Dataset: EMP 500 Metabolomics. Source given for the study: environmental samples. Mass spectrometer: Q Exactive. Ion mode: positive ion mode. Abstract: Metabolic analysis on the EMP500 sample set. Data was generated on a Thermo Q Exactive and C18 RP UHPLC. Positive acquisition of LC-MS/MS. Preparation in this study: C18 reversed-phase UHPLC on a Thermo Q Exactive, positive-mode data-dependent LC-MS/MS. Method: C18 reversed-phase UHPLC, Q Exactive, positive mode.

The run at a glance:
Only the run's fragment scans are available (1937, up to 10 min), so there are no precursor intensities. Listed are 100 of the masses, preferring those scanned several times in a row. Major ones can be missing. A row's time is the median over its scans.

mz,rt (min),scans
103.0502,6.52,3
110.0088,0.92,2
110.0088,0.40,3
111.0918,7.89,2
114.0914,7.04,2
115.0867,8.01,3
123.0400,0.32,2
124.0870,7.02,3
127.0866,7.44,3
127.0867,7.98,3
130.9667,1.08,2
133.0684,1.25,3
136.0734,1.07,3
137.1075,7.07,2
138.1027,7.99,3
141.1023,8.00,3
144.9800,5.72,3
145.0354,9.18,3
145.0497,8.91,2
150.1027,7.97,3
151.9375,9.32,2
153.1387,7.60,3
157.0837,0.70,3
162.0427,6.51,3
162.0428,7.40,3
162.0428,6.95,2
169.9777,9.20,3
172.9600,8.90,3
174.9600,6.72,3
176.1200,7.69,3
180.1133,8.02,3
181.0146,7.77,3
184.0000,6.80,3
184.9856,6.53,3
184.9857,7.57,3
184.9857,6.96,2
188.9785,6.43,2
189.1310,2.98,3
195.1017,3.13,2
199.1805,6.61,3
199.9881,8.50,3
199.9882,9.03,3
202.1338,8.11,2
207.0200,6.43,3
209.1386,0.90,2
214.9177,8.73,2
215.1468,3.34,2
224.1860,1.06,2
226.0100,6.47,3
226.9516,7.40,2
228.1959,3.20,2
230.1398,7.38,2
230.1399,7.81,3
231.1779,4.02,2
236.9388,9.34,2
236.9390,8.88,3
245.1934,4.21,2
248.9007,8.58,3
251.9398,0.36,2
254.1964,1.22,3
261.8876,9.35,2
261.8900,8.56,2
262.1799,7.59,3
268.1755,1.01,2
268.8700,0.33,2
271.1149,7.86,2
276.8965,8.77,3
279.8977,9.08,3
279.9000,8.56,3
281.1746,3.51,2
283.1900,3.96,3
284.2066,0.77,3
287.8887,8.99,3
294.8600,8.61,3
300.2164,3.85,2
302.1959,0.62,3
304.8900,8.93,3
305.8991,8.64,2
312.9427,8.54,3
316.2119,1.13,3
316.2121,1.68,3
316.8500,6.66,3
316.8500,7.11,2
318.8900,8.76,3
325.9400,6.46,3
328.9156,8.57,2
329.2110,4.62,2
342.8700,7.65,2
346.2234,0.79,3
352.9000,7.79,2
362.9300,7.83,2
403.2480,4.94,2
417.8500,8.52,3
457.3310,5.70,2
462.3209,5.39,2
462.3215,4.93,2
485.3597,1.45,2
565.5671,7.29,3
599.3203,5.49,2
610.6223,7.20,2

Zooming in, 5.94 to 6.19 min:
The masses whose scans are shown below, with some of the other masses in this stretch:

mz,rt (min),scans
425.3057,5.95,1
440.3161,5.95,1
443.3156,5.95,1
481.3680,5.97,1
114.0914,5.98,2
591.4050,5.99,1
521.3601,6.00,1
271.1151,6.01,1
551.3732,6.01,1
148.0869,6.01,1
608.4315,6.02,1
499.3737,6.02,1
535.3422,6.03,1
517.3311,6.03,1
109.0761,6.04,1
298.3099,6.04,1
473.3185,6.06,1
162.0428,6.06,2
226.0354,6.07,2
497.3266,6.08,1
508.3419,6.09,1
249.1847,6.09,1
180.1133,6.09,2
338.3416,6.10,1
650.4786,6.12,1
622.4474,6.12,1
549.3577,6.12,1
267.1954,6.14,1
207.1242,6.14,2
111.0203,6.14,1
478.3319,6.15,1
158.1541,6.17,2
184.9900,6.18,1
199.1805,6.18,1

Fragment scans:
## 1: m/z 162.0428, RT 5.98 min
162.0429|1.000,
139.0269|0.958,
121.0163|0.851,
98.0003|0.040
Probably not a sample metabolite as such: calcium adduct ion, CaC2H10N4O2+.

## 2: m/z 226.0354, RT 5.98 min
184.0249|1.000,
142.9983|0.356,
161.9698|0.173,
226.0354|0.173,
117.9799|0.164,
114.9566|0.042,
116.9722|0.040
Likely inorganic or metal-containing ion. A better scan would help confirm this.

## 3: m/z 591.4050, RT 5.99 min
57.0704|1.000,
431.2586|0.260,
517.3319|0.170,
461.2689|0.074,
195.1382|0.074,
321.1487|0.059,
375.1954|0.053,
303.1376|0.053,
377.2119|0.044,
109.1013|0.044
Tentative composition C38H55O5+.
Assigned peaks: 57.0704 = C4H9+; 109.1013 = C8H13+; 195.1382 = C12H19O2+; 303.1376 = C21H19O2+; 321.1487 = C21H21O3+; 375.1954 = C25H27O3+; 377.2119 = C25H29O3+; 431.2586 = C29H35O3+; 461.2689 = C30H37O4+; 517.3319 = C34H45O4+ loss of C4H10O

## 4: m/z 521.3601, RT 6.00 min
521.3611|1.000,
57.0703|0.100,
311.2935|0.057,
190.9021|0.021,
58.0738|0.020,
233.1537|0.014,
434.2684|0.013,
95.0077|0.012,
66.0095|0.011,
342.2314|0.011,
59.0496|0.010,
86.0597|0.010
Composition C32H50NaO4+; not identified further. Another ion of the same compound would help confirm this.
Assigned peaks: 57.0703 = C4H9+; 59.0496 = C3H7O+; 66.0095 = C4H2O+•; 233.1537 = C15H21O2+; 311.2935 = C20H39O2+; 521.3611 = C32H50NaO4+ precursor

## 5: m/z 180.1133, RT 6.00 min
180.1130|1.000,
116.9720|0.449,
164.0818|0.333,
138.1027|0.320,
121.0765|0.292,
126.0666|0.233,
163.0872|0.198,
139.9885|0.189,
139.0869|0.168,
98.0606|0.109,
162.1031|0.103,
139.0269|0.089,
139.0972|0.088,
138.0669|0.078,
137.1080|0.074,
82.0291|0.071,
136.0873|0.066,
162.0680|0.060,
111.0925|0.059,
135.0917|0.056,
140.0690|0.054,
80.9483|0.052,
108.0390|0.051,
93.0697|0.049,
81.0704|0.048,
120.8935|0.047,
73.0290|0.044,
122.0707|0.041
Tentative composition C9H14N3O+.
Assigned peaks: 81.0704 = C6H9+ loss of C3H5N3O; 82.0291 = C4H4NO+ loss of C5H10N2; 93.0697 = C7H9+ loss of C2H5N3O; 98.0606 = C5H8NO+ loss of C4H6N2; 111.0925 = C6H11N2+ loss of C3H3NO; 121.0765 = C7H9N2+ loss of C2H5NO; 122.0707 = C6H8N3+ loss of C3H6O; 126.0666 = C5H8N3O+ loss of C4H6; 135.0917 = C8H11N2+ loss of CH3NO; 136.0873 = C7H10N3+ loss of C2H4O; 137.1080 = C8H13N2+ loss of HNCO; 138.0669 = C6H8N3O+ loss of C3H6; 138.1027 = C7H12N3+ loss of C2H2O; 139.0869 = C7H11N2O+ loss of C2H3N; 162.1031 = C9H12N3+ loss of H2O; 163.0872 = C9H11N2O+ loss of NH3; 164.0818 = C8H10N3O+ loss of CH4; 180.1130 = C9H14N3O+ precursor

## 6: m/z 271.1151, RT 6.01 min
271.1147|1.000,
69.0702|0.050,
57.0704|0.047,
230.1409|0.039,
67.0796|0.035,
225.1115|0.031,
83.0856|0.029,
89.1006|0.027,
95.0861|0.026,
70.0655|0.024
Likely inorganic or metal-containing ion. A better scan would help confirm this.

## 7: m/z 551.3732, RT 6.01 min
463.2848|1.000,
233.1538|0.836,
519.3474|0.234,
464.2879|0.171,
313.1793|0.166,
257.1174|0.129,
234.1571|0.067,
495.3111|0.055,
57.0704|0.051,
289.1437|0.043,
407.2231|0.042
Ion C35H51O5+, likely [M+H]+ of C35H50O5; structure open.
Assigned peaks: 57.0704 = C4H9+; 233.1538 = C15H21O2+; 257.1174 = C16H17O3+; 289.1437 = C17H21O4+; 313.1793 = C20H25O3+; 407.2231 = C26H31O4+; 463.2848 = C30H39O4+ loss of C5H12O; 495.3111 = C31H43O5+ loss of C4H8; 519.3474 = C34H47O4+ loss of CH4O

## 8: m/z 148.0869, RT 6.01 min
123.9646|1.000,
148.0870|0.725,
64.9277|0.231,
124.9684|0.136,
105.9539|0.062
Tentative composition C8H10N3+. A better scan would help confirm this. Some main peaks are unassigned, so the spectrum may be mixed.

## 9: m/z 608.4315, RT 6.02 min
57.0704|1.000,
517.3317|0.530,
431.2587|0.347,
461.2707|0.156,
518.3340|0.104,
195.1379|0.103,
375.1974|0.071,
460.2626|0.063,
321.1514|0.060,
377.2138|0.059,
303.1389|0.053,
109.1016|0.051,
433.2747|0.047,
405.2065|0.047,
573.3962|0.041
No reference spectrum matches. Formula: undetermined. Low-mass fragments fit 109.1016 C8H13+, 57.0704 C4H9+.

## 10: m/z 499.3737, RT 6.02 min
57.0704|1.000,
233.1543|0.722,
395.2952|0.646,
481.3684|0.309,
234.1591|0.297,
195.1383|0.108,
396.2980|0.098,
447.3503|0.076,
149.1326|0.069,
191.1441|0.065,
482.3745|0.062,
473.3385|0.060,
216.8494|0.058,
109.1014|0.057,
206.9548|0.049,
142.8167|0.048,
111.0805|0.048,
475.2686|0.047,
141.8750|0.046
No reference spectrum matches. Formula: undetermined. Low-mass fragments fit 149.1326 C11H17+, 109.1014 C8H13+, 57.0704 C4H9+.

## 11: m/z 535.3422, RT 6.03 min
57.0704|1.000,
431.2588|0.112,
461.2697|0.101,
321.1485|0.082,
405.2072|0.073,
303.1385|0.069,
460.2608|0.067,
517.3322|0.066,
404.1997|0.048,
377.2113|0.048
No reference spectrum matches. Candidate ion formulas, none certain: C34H47O5+, score 0.83. Assuming C34H47O5+: peaks explained: 517.3322 C34H45O4+, 461.2697 C30H37O4+, 431.2588 C29H35O3+, 405.2072 C26H29O4+, 377.2113 C25H29O3+, 321.1485 C21H21O3+, 303.1385 C21H19O2+, 57.0704 C4H9+.

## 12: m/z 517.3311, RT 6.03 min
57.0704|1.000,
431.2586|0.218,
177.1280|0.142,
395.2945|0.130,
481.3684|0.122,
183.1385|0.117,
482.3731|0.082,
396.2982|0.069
Tentative composition C34H45O4+.
Assigned peaks: 57.0704 = C4H9+; 177.1280 = C12H17O+; 183.1385 = C11H19O2+; 395.2945 = C27H39O2+; 431.2586 = C29H35O3+ loss of C5H10O

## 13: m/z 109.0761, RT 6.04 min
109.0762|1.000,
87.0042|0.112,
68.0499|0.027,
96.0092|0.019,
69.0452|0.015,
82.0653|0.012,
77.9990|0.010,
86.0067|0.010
Ion C6H9N2+, likely [M+H]+ of C6H8N2; structure open.

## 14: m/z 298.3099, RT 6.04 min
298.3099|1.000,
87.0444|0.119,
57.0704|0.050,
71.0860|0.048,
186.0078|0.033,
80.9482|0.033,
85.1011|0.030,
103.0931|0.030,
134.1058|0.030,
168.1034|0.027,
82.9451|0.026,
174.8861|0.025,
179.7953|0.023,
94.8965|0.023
Tentative composition C19H40NO+.

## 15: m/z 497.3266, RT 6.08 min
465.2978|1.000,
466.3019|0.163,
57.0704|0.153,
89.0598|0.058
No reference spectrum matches. Formula: undetermined. Low-mass fragments fit 89.0598 C4H9O2+, 57.0704 C4H9+.

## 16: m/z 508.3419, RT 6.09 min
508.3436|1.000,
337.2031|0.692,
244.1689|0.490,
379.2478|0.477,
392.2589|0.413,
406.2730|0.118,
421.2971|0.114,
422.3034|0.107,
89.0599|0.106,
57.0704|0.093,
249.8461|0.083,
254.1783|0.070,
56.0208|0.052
Ion C32H46NO4+, likely [M+H]+ of C32H45NO4; structure open.
Assigned peaks: 57.0704 = C4H9+; 244.1689 = C16H22NO+; 337.2031 = C22H27NO2+•; 392.2589 = C26H34NO2+; 406.2730 = C27H36NO2+; 421.2971 = C28H39NO2+•; 508.3436 = C32H46NO4+ precursor

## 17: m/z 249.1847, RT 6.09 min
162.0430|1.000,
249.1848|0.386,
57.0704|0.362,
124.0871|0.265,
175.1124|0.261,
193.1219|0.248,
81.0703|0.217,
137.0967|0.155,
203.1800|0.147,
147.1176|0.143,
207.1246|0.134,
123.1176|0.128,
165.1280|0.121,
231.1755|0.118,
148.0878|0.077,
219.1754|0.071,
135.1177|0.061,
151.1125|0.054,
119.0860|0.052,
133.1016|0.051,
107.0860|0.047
Ion C16H25O2+, likely [M+H]+ of C16H24O2; structure open.
Assigned peaks: 57.0704 = C4H9+; 81.0703 = C6H9+; 107.0860 = C8H11+; 119.0860 = C9H11+; 123.1176 = C9H15+; 133.1016 = C10H13+; 135.1177 = C10H15+; 137.0967 = C9H13O+; 147.1176 = C11H15+; 151.1125 = C10H15O+ loss of C6H10O; 165.1280 = C11H17O+ loss of C5H8O; 175.1124 = C12H15O+ loss of C4H10O; 193.1219 = C12H17O2+ loss of C4H8; 203.1800 = C15H23+ loss of CH2O2; 219.1754 = C15H23O+ loss of CH2O; 231.1755 = C16H23O+ loss of H2O; 249.1848 = C16H25O2+ precursor

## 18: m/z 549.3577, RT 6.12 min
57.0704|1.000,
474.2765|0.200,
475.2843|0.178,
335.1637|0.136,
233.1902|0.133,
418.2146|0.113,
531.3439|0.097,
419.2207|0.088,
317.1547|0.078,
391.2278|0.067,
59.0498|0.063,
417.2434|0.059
Tentative composition C35H49O5+.
Assigned peaks: 57.0704 = C4H9+; 59.0498 = C3H7O+; 233.1902 = C16H25O+; 317.1547 = C22H21O2+; 335.1637 = C22H23O3+; 391.2278 = C26H31O3+; 417.2434 = C28H33O3+; 418.2146 = C27H30O4+•; 419.2207 = C27H31O4+; 474.2765 = C31H38O4+•; 475.2843 = C31H39O4+ loss of C4H10O

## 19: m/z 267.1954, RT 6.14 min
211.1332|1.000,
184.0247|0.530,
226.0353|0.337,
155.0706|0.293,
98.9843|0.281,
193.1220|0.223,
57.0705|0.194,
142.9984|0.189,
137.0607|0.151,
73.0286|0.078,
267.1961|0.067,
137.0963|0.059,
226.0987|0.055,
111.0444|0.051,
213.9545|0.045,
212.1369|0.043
Ion C16H27O3+, likely [M+H]+ of C16H26O3; structure open.
Assigned peaks: 57.0705 = C4H9+; 73.0286 = C3H5O2+; 111.0444 = C6H7O2+; 137.0607 = C8H9O2+; 137.0963 = C9H13O+; 155.0706 = C8H11O3+; 193.1220 = C12H17O2+ loss of C4H10O; 211.1332 = C12H19O3+ loss of C4H8; 267.1961 = C16H27O3+ precursor

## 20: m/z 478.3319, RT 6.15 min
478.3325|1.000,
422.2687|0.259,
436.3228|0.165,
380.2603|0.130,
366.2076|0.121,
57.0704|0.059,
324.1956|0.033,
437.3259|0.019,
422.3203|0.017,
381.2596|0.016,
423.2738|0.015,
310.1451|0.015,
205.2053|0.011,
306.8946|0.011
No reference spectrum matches. Candidate ion formulas, none certain: C31H44NO3+, score 0.85. If right, neutral C31H43NO3, [M+H]+. Assuming C31H44NO3+: fragment formulas: 436.3228 C29H42NO2+, 422.2687 C27H36NO3+, 381.2596 C29H33+, 380.2603 C25H34NO2+, 366.2076 C23H28NO3+, 324.1956 C21H26NO2+, 310.1451 C19H20NO3+, 57.0704 C4H9+. Losses from the precursor: C2H2O to 436.3228, C4H8 to 422.2687.

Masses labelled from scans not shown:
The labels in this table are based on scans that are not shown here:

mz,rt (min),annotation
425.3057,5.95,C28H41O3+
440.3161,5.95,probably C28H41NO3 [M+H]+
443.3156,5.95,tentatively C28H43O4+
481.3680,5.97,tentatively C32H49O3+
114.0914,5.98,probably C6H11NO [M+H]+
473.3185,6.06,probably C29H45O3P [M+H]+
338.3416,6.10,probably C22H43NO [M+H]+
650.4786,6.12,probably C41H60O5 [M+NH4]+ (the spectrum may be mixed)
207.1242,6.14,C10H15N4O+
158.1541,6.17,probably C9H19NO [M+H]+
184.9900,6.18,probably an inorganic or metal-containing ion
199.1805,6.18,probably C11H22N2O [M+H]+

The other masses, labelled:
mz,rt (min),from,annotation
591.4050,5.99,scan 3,tentatively C38H55O5+
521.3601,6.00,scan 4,probably C32H50NaO4+
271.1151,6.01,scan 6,probably an inorganic or metal-containing ion
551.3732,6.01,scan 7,probably C35H50O5 [M+H]+
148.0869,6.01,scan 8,tentatively C8H10N3+ (the spectrum may be mixed)
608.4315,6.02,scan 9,no label
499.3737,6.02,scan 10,no label
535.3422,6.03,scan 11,no label
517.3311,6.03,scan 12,tentatively C34H45O4+
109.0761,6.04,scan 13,probably C6H8N2 [M+H]+
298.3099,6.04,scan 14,tentatively C19H40NO+
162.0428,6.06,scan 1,probably a calcium adduct ion
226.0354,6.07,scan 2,probably an inorganic or metal-containing ion
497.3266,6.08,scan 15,no label
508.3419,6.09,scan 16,probably C32H45NO4 [M+H]+
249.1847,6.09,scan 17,probably C16H24O2 [M+H]+
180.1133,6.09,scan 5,tentatively C9H14N3O+
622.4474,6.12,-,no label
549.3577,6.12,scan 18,tentatively C35H49O5+
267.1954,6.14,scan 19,probably C16H26O3 [M+H]+
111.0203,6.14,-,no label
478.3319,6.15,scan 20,no label